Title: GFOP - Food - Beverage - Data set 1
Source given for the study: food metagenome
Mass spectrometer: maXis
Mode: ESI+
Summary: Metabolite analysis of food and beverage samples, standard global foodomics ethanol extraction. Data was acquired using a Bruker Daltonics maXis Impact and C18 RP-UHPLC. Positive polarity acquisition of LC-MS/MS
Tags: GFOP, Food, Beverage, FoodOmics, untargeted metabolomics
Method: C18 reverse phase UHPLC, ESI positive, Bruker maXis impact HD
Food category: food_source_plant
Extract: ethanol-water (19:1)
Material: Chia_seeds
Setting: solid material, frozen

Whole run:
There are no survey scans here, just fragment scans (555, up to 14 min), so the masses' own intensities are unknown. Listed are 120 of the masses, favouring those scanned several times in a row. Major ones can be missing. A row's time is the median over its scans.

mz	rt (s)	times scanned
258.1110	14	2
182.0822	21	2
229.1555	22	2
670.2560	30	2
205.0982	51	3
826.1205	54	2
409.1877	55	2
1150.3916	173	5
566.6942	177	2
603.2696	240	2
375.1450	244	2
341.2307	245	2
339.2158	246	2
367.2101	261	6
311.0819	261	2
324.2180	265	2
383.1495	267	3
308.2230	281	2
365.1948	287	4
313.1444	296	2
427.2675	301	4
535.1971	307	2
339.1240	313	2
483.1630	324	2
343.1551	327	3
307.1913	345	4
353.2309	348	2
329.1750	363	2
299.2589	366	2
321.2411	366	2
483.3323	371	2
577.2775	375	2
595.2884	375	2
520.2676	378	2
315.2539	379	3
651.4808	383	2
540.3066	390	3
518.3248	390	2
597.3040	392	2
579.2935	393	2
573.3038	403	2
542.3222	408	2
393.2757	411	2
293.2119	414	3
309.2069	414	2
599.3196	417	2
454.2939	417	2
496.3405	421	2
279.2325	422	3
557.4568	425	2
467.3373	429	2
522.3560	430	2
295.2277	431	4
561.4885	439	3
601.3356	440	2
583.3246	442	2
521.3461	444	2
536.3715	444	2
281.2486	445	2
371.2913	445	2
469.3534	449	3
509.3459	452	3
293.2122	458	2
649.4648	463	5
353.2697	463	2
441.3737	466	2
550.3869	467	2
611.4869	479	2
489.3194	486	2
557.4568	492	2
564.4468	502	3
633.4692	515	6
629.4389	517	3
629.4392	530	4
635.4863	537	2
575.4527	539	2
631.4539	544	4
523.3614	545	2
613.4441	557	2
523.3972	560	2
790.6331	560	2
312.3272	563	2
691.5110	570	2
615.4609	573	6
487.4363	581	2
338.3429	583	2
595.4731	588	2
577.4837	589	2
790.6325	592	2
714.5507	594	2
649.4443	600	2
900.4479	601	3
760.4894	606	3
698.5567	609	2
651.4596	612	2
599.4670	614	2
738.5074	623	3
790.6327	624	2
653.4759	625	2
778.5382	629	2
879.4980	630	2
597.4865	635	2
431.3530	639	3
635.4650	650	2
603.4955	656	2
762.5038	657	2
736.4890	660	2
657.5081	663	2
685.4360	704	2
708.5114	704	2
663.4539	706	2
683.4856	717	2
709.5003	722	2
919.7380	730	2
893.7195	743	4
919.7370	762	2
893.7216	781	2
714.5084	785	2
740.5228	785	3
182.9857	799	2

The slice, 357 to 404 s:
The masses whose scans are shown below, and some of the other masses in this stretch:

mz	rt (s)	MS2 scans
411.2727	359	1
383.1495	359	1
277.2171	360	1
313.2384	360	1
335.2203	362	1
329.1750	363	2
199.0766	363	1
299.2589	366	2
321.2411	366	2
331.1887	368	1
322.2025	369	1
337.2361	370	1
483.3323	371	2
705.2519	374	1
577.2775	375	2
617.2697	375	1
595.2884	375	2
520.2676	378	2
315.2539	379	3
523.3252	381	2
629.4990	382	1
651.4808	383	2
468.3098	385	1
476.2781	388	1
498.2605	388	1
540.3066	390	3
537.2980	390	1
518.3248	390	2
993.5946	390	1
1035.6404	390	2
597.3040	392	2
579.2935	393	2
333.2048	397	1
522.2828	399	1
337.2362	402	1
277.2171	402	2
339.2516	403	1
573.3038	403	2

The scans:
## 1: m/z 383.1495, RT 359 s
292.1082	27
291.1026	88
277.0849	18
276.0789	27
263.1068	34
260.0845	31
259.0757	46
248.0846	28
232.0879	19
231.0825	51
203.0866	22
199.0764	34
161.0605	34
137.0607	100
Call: Composition C22H23O6+; not identified further. Estimated probability 1.00.
Peaks: 291.1026 C19H15O3+ loss of C3H8O3 | 276.0789 C18H12O3+• | 263.1068 C18H15O2+ loss of C4H8O4 | 260.0845 C18H12O2+• | 248.0846 C17H12O2+• | 231.0825 C17H11O+ loss of C5H12O5 | 203.0866 C16H11+ loss of C6H12O6 | 199.0764 C13H11O2+ loss of C9H12O4 | 161.0605 C10H9O2+ | 137.0607 C8H9O2+

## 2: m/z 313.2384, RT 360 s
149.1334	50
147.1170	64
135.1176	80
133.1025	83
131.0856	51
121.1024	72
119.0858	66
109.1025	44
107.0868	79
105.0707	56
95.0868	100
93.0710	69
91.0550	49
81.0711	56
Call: Composition C18H33O4+; not identified further. Estimated probability 1.00.
Peaks: 149.1334 C11H17+ loss of C7H16O4 | 147.1170 C11H15+ | 135.1176 C10H15+ loss of C8H18O4 | 133.1025 C10H13+ | 131.0856 C10H11+ | 121.1024 C9H13+ loss of C9H20O4 | 119.0858 C9H11+ | 109.1025 C8H13+ | 107.0868 C8H11+ | 105.0707 C8H9+ | 95.0868 C7H11+ | 93.0710 C7H9+ | 91.0550 C7H7+ | 81.0711 C6H9+

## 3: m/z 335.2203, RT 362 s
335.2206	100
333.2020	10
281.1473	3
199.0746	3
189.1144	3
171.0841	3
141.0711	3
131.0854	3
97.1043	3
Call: Composition C18H32NaO4+; not identified further. This scan alone may not settle the call.

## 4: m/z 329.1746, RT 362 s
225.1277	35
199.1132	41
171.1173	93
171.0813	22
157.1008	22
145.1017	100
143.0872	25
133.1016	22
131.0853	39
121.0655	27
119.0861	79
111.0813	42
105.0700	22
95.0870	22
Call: Composition C20H25O4+; not identified further. Estimated probability 1.00.
Peaks: 225.1277 C16H17O+ loss of C4H8O3 | 199.1132 C14H15O+ loss of C6H10O3 | 171.1173 C13H15+ loss of C7H10O4 | 171.0813 C12H11O+ loss of C8H14O3 | 145.1017 C11H13+ loss of C9H12O4 | 143.0872 C11H11+ loss of C9H14O4 | 133.1016 C10H13+ loss of C10H12O4 | 121.0655 C8H9O+ | 119.0861 C9H11+ | 111.0813 C7H11O+ | 105.0700 C8H9+ | 95.0870 C7H11+

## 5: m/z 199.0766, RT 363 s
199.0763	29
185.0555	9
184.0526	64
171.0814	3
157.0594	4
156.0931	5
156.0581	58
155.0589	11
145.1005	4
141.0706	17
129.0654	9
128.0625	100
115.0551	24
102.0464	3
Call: Composition C13H11O2+; not identified further. Estimated probability 1.00.
Peaks: 199.0763 C13H11O2+ (precursor) | 184.0526 C12H8O2+• | 156.0581 C11H8O+• | 141.0706 C11H9+ loss of C2H2O2 | 128.0625 C10H8+• | 115.0551 C9H7+ loss of C4H4O2

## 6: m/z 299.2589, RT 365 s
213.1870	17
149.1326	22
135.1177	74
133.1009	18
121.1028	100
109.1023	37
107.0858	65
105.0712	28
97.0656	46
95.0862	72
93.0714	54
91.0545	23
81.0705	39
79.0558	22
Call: Composition C18H35O3+; not identified further. Estimated probability 1.00.
Peaks: 213.1870 C13H25O2+ loss of C5H10O | 149.1326 C11H17+ | 135.1177 C10H15+ | 121.1028 C9H13+ | 109.1023 C8H13+ loss of C10H22O3 | 107.0858 C8H11+ | 105.0712 C8H9+ | 97.0656 C6H9O+ | 95.0862 C7H11+ | 93.0714 C7H9+ | 91.0545 C7H7+ | 81.0705 C6H9+ | 79.0558 C6H7+

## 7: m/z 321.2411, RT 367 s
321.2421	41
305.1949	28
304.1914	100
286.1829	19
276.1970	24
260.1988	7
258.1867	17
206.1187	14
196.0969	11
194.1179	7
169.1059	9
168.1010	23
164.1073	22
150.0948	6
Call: Tentative composition C20H33O3+. This scan alone may not settle the call. Some main peaks are unassigned, so the spectrum may be mixed.

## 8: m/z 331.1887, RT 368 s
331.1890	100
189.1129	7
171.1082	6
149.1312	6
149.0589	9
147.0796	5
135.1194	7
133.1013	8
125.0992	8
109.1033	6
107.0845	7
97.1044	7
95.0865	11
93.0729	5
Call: Tentative composition C18H28NaO4+. Estimated probability 0.77.
Peaks: 331.1890 C18H28NaO4+ (precursor) | 189.1129 C9H17O4+ loss of C9H11Na | 149.0589 C7H10NaO2+ loss of C11H18O2 | 147.0796 C8H12NaO+ loss of C10H16O3 | 133.1013 C10H13+ loss of C8H15NaO4 | 95.0865 C7H11+

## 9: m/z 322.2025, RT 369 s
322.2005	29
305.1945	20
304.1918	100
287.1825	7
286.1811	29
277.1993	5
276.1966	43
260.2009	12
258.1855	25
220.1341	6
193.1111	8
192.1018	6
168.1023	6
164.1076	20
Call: Ion C18H28NO4+, likely [M+H]+ of C18H27NO4; structure open. Estimated probability 0.97.
Peaks: 322.2005 C18H28NO4+ (precursor) | 304.1918 C18H26NO3+ loss of H2O | 286.1811 C18H24NO2+ loss of 2 H2O | 276.1966 C17H26NO2+ loss of CH2O2 | 258.1855 C17H24NO+ loss of CH2O2 + H2O | 220.1341 C13H18NO2+ loss of C5H10O2 | 168.1023 C9H14NO2+ loss of C9H14O2 | 164.1076 C10H14NO+ loss of C8H14O3

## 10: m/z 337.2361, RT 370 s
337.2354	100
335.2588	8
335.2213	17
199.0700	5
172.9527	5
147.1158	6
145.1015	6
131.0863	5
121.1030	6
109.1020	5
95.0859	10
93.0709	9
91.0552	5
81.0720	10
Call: Low-mass fragments fit 145.1015 C11H13+, 131.0863 C10H11+, 121.1030 C9H13+, 109.1020 C8H13+, 95.0859 C7H11+, 93.0709 C7H9+, 91.0552 C7H7+. Possible markers: 91.0552 (benzyl or tropylium).

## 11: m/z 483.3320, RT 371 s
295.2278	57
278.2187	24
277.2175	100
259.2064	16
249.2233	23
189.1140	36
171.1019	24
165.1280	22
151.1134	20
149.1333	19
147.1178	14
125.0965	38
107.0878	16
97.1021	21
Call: Tentative composition C27H47O7+. This spectrum alone may not be enough to confirm it. Estimated probability 0.63.
Peaks: 295.2278 C18H31O3+ loss of C9H16O4 | 277.2175 C18H29O2+ | 259.2064 C18H27O+ | 249.2233 C17H29O+ | 189.1140 C9H17O4+ | 171.1019 C9H15O3+ | 165.1280 C11H17O+ | 151.1134 C10H15O+ | 149.1333 C11H17+ | 147.1178 C11H15+ | 125.0965 C8H13O+ | 97.1021 C7H13+

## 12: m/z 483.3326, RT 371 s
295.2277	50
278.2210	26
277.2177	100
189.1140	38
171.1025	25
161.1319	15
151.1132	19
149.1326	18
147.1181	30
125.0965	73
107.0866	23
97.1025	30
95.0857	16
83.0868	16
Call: Tentative composition C27H47O7+. This spectrum alone may not be enough to confirm it. Estimated probability 0.65.
Peaks: 295.2277 C18H31O3+ loss of C9H16O4 | 277.2177 C18H29O2+ | 189.1140 C9H17O4+ | 171.1025 C9H15O3+ | 151.1132 C10H15O+ | 149.1326 C11H17+ | 147.1181 C11H15+ | 125.0965 C8H13O+ | 107.0866 C8H11+ | 97.1025 C7H13+ | 95.0857 C7H11+ | 83.0868 C6H11+

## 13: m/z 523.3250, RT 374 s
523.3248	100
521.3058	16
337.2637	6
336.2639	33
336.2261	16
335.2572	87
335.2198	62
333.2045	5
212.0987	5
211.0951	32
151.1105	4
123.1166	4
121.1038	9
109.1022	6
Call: Ion C27H48NaO8+, likely [M+Na]+ of C27H48O8; structure open. This scan alone may not settle the call. Estimated probability 0.76.
Peaks: 523.3248 C27H48NaO8+ (precursor) | 335.2572 C19H36NaO3+ loss of C8H12O5 | 335.2198 C18H32NaO4+ loss of C9H16O4 | 333.2045 C18H30NaO4+ loss of C9H18O4 | 211.0951 C9H16NaO4+ | 151.1105 C8H16NaO+ | 109.1022 C8H13+

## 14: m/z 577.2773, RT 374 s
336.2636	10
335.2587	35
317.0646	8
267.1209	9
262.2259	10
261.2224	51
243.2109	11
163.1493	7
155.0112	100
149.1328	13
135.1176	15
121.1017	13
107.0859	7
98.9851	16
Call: Tentative composition C27H46O11P+. Estimated probability 0.78.
Peaks: 335.2587 C21H35O3+ | 317.0646 C9H18O10P+ | 261.2224 C18H29O+ | 243.2109 C18H27+ | 163.1493 C12H19+ | 155.0112 C3H8O5P+ | 149.1328 C11H17+ | 135.1176 C10H15+ | 121.1017 C9H13+ | 107.0859 C8H11+ | 98.9851 H4O4P+

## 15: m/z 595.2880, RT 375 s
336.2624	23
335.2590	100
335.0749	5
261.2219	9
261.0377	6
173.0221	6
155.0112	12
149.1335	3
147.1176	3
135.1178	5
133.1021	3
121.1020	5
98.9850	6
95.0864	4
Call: Likely the lipid LPI 18:3 (C27H47O12P, [M+H]+). Estimated probability 0.78.
Peaks: 335.2590 C21H35O3+ | 335.0749 C9H20O11P+ | 261.2219 C18H29O+ | 261.0377 C6H14O9P+ | 173.0221 C3H10O6P+ | 155.0112 C3H8O5P+ | 135.1178 C10H15+ | 121.1020 C9H13+ | 98.9850 H4O4P+ | 95.0864 C7H11+

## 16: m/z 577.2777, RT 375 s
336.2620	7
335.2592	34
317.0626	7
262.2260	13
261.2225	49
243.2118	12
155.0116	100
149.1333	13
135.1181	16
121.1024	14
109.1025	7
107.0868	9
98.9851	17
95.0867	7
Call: Appears at about the same time as scan 15, and together they fit one molecule, C27H47O12P, as [M+H]+ there and [M+H-H2O]+ here. So this ion is probably C27H46O11P+.
Peaks: 335.2592 C21H35O3+ | 261.2225 C18H29O+ | 243.2118 C18H27+ | 155.0116 C3H8O5P+ | 149.1333 C11H17+ | 135.1181 C10H15+ | 121.1024 C9H13+ | 109.1025 C8H13+ | 107.0868 C8H11+ | 98.9851 H4O4P+ | 95.0867 C7H11+

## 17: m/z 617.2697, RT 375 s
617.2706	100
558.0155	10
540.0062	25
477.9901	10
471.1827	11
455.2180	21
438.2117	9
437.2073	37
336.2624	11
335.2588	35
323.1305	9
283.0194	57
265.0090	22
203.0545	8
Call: Appears at about the same time as scan 15, and the two masses fit one molecule, C27H47O12P, as [M+H]+ there and [M+Na]+ here. The ion is then C27H47NaO12P+.
Peaks: 617.2706 C27H47NaO12P+ (precursor) | 455.2180 C21H37NaO7P+ loss of C6H10O5 | 437.2073 C21H35NaO6P+ loss of C6H12O6 | 323.1305 C20H19O4+ | 283.0194 C6H13NaO9P+ | 265.0090 C6H11NaO8P+ | 203.0545 C6H12NaO6+

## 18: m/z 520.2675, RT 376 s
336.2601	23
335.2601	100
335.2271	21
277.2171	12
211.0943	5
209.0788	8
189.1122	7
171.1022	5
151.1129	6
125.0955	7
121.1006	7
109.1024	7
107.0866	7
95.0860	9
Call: Tentatively the lipid LPS 18:3 (C24H42NO9P, [M+H]+). Estimated probability 0.60.
Peaks: 335.2601 C21H35O3+ loss of C3H8NO6P | 335.2271 C23H29NO+• | 277.2171 C18H29O2+ | 189.1122 C9H17O4+ | 171.1022 C9H15O3+ | 151.1129 C10H15O+ | 109.1024 C8H13+ | 107.0866 C8H11+ | 95.0860 C7H11+

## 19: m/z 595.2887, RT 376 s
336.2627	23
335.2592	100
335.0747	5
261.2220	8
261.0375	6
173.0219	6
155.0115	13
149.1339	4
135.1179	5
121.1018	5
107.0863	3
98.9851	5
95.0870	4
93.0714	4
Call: Likely the lipid LPI 18:3 (C27H47O12P, [M+H]+). Estimated probability 0.78.
Peaks: 335.2592 C21H35O3+ | 335.0747 C9H20O11P+ | 261.2220 C18H29O+ | 261.0375 C6H14O9P+ | 173.0219 C3H10O6P+ | 155.0115 C3H8O5P+ | 135.1179 C10H15+ | 121.1018 C9H13+ | 98.9851 H4O4P+ | 95.0870 C7H11+

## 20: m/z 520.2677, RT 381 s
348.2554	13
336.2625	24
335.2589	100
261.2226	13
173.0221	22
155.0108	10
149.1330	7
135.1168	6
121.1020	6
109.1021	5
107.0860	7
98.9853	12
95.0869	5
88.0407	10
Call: Likely the lipid LPS 18:3 (C24H42NO9P, [M+H]+). Estimated probability 0.76.
Peaks: 348.2554 C21H34NO3+ loss of C3H9O6P | 335.2589 C21H35O3+ loss of C3H8NO6P | 261.2226 C18H29O+ | 173.0221 C3H10O6P+ | 155.0108 C3H8O5P+ | 149.1330 C11H17+ | 135.1168 C10H15+ | 121.1020 C9H13+ | 109.1021 C8H13+ | 107.0860 C8H11+ | 98.9853 H4O4P+ | 95.0869 C7H11+ | 88.0407 C3H6NO2+

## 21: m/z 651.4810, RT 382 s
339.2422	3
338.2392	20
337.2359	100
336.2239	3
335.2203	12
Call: Composition C36H68NaO8+; not identified further. This ion alone may not settle the call. Estimated probability 0.97.
Peaks: 337.2359 C18H34NaO4+ | 335.2203 C18H32NaO4+

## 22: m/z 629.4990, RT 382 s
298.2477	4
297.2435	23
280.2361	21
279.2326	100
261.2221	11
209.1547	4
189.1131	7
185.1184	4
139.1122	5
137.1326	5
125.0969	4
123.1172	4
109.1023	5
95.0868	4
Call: Composition C36H69O8+; not identified further. Estimated probability 0.99.
Peaks: 297.2435 C18H33O3+ | 279.2326 C18H31O2+ | 261.2221 C18H29O+ | 209.1547 C13H21O2+ | 189.1131 C9H17O4+ | 185.1184 C10H17O3+ | 139.1122 C9H15O+ | 137.1326 C10H17+ | 125.0969 C8H13O+ | 123.1172 C9H15+ | 109.1023 C8H13+ | 95.0868 C7H11+

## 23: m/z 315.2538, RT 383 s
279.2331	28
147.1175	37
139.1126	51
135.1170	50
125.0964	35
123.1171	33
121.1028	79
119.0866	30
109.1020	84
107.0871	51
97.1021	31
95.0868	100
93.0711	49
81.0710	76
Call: Ion C18H35O4+, likely [M+H]+ of C18H34O4; structure open. Estimated probability 0.86.
Ranked candidates for C18H34O4 [M+H]+: 0.11 18-hydroxy-(9,10)-epoxy-octadecanoate, O=C(O)CCCCCCCC1OC1CCCCCCCCO | 0.89 not listed
Peaks: 279.2331 C18H31O2+ loss of 2 H2O | 147.1175 C11H15+ | 139.1126 C9H15O+ loss of C9H20O3 | 135.1170 C10H15+ | 125.0964 C8H13O+ loss of C10H22O3 | 123.1171 C9H15+ loss of C9H20O4 | 121.1028 C9H13+ | 119.0866 C9H11+ | 109.1020 C8H13+ | 107.0871 C8H11+ | 97.1021 C7H13+ | 95.0868 C7H11+ | 93.0711 C7H9+ | 81.0710 C6H9+

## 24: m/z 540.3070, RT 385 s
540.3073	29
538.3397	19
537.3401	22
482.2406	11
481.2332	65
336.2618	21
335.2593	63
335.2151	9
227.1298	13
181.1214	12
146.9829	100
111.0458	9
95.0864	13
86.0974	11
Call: Ion C26H48NNaO7P+, likely [M+Na]+ of C26H48NO7P; structure open. Estimated probability 0.92.
Peaks: 540.3073 C26H48NNaO7P+ (precursor) | 482.2406 C23H40NaO7P+• | 481.2332 C23H39NaO7P+ loss of C3H9N | 227.1298 C12H19O4+ | 181.1214 C9H18NaO2+ | 146.9829 C2H5NaO4P+ | 111.0458 C6H7O2+ | 95.0864 C7H11+ | 86.0974 C5H12N+

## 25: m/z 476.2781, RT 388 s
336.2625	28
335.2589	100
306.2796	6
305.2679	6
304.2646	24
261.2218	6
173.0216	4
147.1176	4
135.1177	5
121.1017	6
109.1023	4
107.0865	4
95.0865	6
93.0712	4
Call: Fragments are those of a lysophosphatidylethanolamine. Mass fits LPE 18:3, C23H42NO7P, as [M+H]+.
Peaks: 335.2589 C21H35O3+ loss of C2H8NO4P | 306.2796 C20H36NO+ loss of C3H7O6P | 304.2646 C20H34NO+ loss of C3H9O6P | 261.2218 C18H29O+ | 135.1177 C10H15+ | 121.1017 C9H13+ | 109.1023 C8H13+ | 107.0865 C8H11+ | 95.0865 C7H11+ | 93.0712 C7H9+

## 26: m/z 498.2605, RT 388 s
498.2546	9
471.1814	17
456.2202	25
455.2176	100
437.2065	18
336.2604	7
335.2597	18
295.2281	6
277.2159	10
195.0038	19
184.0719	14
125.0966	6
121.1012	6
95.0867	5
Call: Comes out with scan 25, and the two masses fit one molecule, C23H42NO7P, as [M+H]+ there and [M+Na]+ here. Tentatively the lipid LPE 18:3 (C23H42NO7P, [M+Na]+). Estimated probability 0.61.
Peaks: 455.2176 C21H37NaO7P+ loss of C2H5N | 437.2065 C21H35NaO6P+ loss of C2H7NO | 277.2159 C16H30NaO2+ | 195.0038 C3H9NaO6P+ | 125.0966 C8H13O+ | 121.1012 C9H13+ | 95.0867 C7H11+

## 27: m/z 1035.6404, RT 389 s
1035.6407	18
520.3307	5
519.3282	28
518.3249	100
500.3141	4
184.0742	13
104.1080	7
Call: Appears at about the same time as scan 24, and the two masses fit one molecule, C26H48NO7P, as [M+Na]+ there and [2M+H]+ here. That would make the ion C52H97N2O14P2+.
Peaks: 1035.6407 C52H97N2O14P2+ (precursor) | 184.0742 C5H15NO4P+ | 104.1080 C5H14NO+

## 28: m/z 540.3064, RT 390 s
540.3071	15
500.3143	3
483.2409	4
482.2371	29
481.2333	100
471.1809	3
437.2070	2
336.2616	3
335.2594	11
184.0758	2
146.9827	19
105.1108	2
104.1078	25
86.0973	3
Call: Ion C26H48NNaO7P+, likely [M+Na]+ of C26H48NO7P; structure open. Estimated probability 0.96.
Peaks: 540.3071 C26H48NNaO7P+ (precursor) | 481.2333 C23H39NaO7P+ loss of C3H9N | 146.9827 C2H5NaO4P+ | 104.1078 C5H14NO+

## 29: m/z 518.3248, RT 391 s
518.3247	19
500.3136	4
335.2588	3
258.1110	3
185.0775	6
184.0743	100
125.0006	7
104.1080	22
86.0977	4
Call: Appears at about the same time as scan 24, and the two masses fit one molecule, C26H48NO7P, as [M+Na]+ there and [M+H]+ here. Fragments are those of a lysophosphatidylcholine. Mass fits LPC 18:3, C26H48NO7P, as [M+H]+.
Peaks: 518.3247 C26H49NO7P+ (precursor) | 184.0743 C5H15NO4P+ | 125.0006 C2H6O4P+ | 104.1080 C5H14NO+ | 86.0977 C5H12N+

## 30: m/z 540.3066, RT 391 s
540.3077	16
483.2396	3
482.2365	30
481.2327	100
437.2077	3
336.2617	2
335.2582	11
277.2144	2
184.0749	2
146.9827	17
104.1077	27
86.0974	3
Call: Comes out with scan 29, and together they fit one molecule, C26H48NO7P, as [M+H]+ there and [M+Na]+ here. That would make the ion C26H48NNaO7P+.

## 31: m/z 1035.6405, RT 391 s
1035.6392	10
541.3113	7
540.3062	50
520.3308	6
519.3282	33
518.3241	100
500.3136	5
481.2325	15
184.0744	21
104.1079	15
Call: Appears at about the same time as scan 29, and together they fit one molecule, C26H48NO7P, as [M+H]+ there and [2M+H]+ here. That would make the ion C52H97N2O14P2+.
Peaks: 1035.6392 C52H97N2O14P2+ (precursor) | 184.0744 C5H15NO4P+ | 104.1079 C5H14NO+

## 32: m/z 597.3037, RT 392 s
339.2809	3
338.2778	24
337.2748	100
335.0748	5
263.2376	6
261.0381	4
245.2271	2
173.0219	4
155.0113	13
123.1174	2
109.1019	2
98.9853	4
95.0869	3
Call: Tentatively the lipid LPI 18:2 (C27H49O12P, [M+H]+). Estimated probability 0.67.
Peaks: 337.2748 C21H37O3+ | 335.0748 C9H20O11P+ | 263.2376 C18H31O+ | 261.0381 C6H14O9P+ | 173.0219 C3H10O6P+ | 155.0113 C3H8O5P+ | 98.9853 H4O4P+

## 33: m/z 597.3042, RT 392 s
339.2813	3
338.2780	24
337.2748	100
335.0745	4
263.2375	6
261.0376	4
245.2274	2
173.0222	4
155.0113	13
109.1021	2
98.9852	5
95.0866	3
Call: Tentatively the lipid LPI 18:2 (C27H49O12P, [M+H]+). Estimated probability 0.67.
Peaks: 337.2748 C21H37O3+ | 335.0745 C9H20O11P+ | 263.2375 C18H31O+ | 261.0376 C6H14O9P+ | 173.0222 C3H10O6P+ | 155.0113 C3H8O5P+ | 98.9852 H4O4P+

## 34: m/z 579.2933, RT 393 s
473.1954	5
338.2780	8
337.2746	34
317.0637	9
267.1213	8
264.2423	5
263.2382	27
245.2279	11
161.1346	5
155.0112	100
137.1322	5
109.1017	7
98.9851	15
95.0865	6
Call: Appears at about the same time as scan 32, and together they fit one molecule, C27H49O12P, as [M+H]+ there and [M+H-H2O]+ here. That would make the ion C27H48O11P+.
Peaks: 337.2746 C21H37O3+ | 263.2382 C18H31O+ | 245.2279 C18H29+ | 161.1346 C12H17+ | 155.0112 C3H8O5P+ | 109.1017 C8H13+ | 98.9851 H4O4P+ | 95.0865 C7H11+

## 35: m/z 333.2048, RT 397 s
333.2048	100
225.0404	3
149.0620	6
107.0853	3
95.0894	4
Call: Composition C18H30NaO4+; not identified further. This ion alone may not settle the call.

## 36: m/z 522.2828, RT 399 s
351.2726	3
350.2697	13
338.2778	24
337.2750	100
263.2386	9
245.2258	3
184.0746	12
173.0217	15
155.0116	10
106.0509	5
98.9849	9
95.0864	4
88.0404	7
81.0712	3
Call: Likely the lipid LPS 18:2 (C24H44NO9P, [M+H]+). Estimated probability 0.72.
Peaks: 350.2697 C21H36NO3+ loss of C3H9O6P | 337.2750 C21H37O3+ loss of C3H8NO6P | 263.2386 C18H31O+ | 184.0746 C5H15NO4P+ | 173.0217 C3H10O6P+ | 155.0116 C3H8O5P+ | 106.0509 C3H8NO3+ | 98.9849 H4O4P+ | 95.0864 C7H11+ | 88.0404 C3H6NO2+

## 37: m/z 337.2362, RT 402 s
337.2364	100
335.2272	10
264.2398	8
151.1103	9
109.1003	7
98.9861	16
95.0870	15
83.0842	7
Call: Tentative composition C18H34NaO4+.

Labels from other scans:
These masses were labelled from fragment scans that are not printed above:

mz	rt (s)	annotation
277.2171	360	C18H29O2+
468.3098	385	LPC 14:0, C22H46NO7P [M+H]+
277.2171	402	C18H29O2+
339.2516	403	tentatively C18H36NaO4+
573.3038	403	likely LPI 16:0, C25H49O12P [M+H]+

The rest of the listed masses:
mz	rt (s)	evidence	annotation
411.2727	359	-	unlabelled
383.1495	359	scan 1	C22H23O6+
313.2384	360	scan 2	C18H33O4+
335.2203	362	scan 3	probably C18H32NaO4+
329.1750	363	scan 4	C20H25O4+
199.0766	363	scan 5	C13H11O2+
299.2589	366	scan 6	C18H35O3+
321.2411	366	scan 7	tentatively C20H33O3+ (the spectrum may be mixed)
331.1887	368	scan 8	tentatively C18H28NaO4+
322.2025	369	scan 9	probably C18H27NO4 [M+H]+
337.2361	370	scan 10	unlabelled
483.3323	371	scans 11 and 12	tentatively C27H47O7+
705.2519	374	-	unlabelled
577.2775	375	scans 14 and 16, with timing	probably [M+H-H2O]+ of the molecule that gives 595.2884 (likely LPI 18:3)
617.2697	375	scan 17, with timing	probably [M+Na]+ of the molecule that gives 595.2884 (likely LPI 18:3)
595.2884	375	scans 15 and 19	likely LPI 18:3, C27H47O12P [M+H]+
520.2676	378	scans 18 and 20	likely LPS 18:3, C24H42NO9P [M+H]+
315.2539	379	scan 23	probably C18H34O4 [M+H]+
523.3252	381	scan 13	probably C27H48O8 [M+Na]+
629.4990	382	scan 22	C36H69O8+
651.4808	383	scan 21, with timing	probably [2M+Na]+ of the molecule that gives 315.2539 (C18H34O4)
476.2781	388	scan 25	LPE 18:3, C23H42NO7P [M+H]+
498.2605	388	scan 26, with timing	probably [M+Na]+ of the molecule that gives 476.2781 (LPE 18:3)
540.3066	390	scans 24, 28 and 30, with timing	probably [M+Na]+ of the molecule that gives 518.3248 (LPC 18:3)
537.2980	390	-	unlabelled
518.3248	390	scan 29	LPC 18:3, C26H48NO7P [M+H]+
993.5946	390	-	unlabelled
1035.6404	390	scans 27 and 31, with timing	probably [2M+H]+ of the molecule that gives 518.3248 (LPC 18:3)
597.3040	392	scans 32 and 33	tentatively LPI 18:2, C27H49O12P [M+H]+
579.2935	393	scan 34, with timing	probably [M+H-H2O]+ of the molecule that gives 597.3040 (tentatively LPI 18:2)
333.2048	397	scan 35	probably C18H30NaO4+
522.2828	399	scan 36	likely LPS 18:2, C24H44NO9P [M+H]+
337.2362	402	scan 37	tentatively C18H34NaO4+

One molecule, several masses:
- At 375 s, 3 masses probably come from one molecule, likely LPI 18:3 (C27H47O12P): 595.2884 [M+H]+, 617.2697 [M+Na]+ and 577.2775 [M+H-H2O]+.
- At 379 s, 2 masses probably come from one molecule, C18H34O4: 315.2539 [M+H]+ and 651.4808 [2M+Na]+.
- At 388 s, 2 masses probably come from one molecule, LPE 18:3 (C23H42NO7P): 476.2781 [M+H]+ and 498.2605 [M+Na]+.
- At 390 s, 3 masses probably come from one molecule, LPC 18:3 (C26H48NO7P): 518.3248 [M+H]+, 540.3066 [M+Na]+ and 1035.6404 [2M+H]+.
- At 392 s, 2 masses probably come from one molecule, tentatively LPI 18:2 (C27H49O12P): 597.3040 [M+H]+ and 579.2935 [M+H-H2O]+.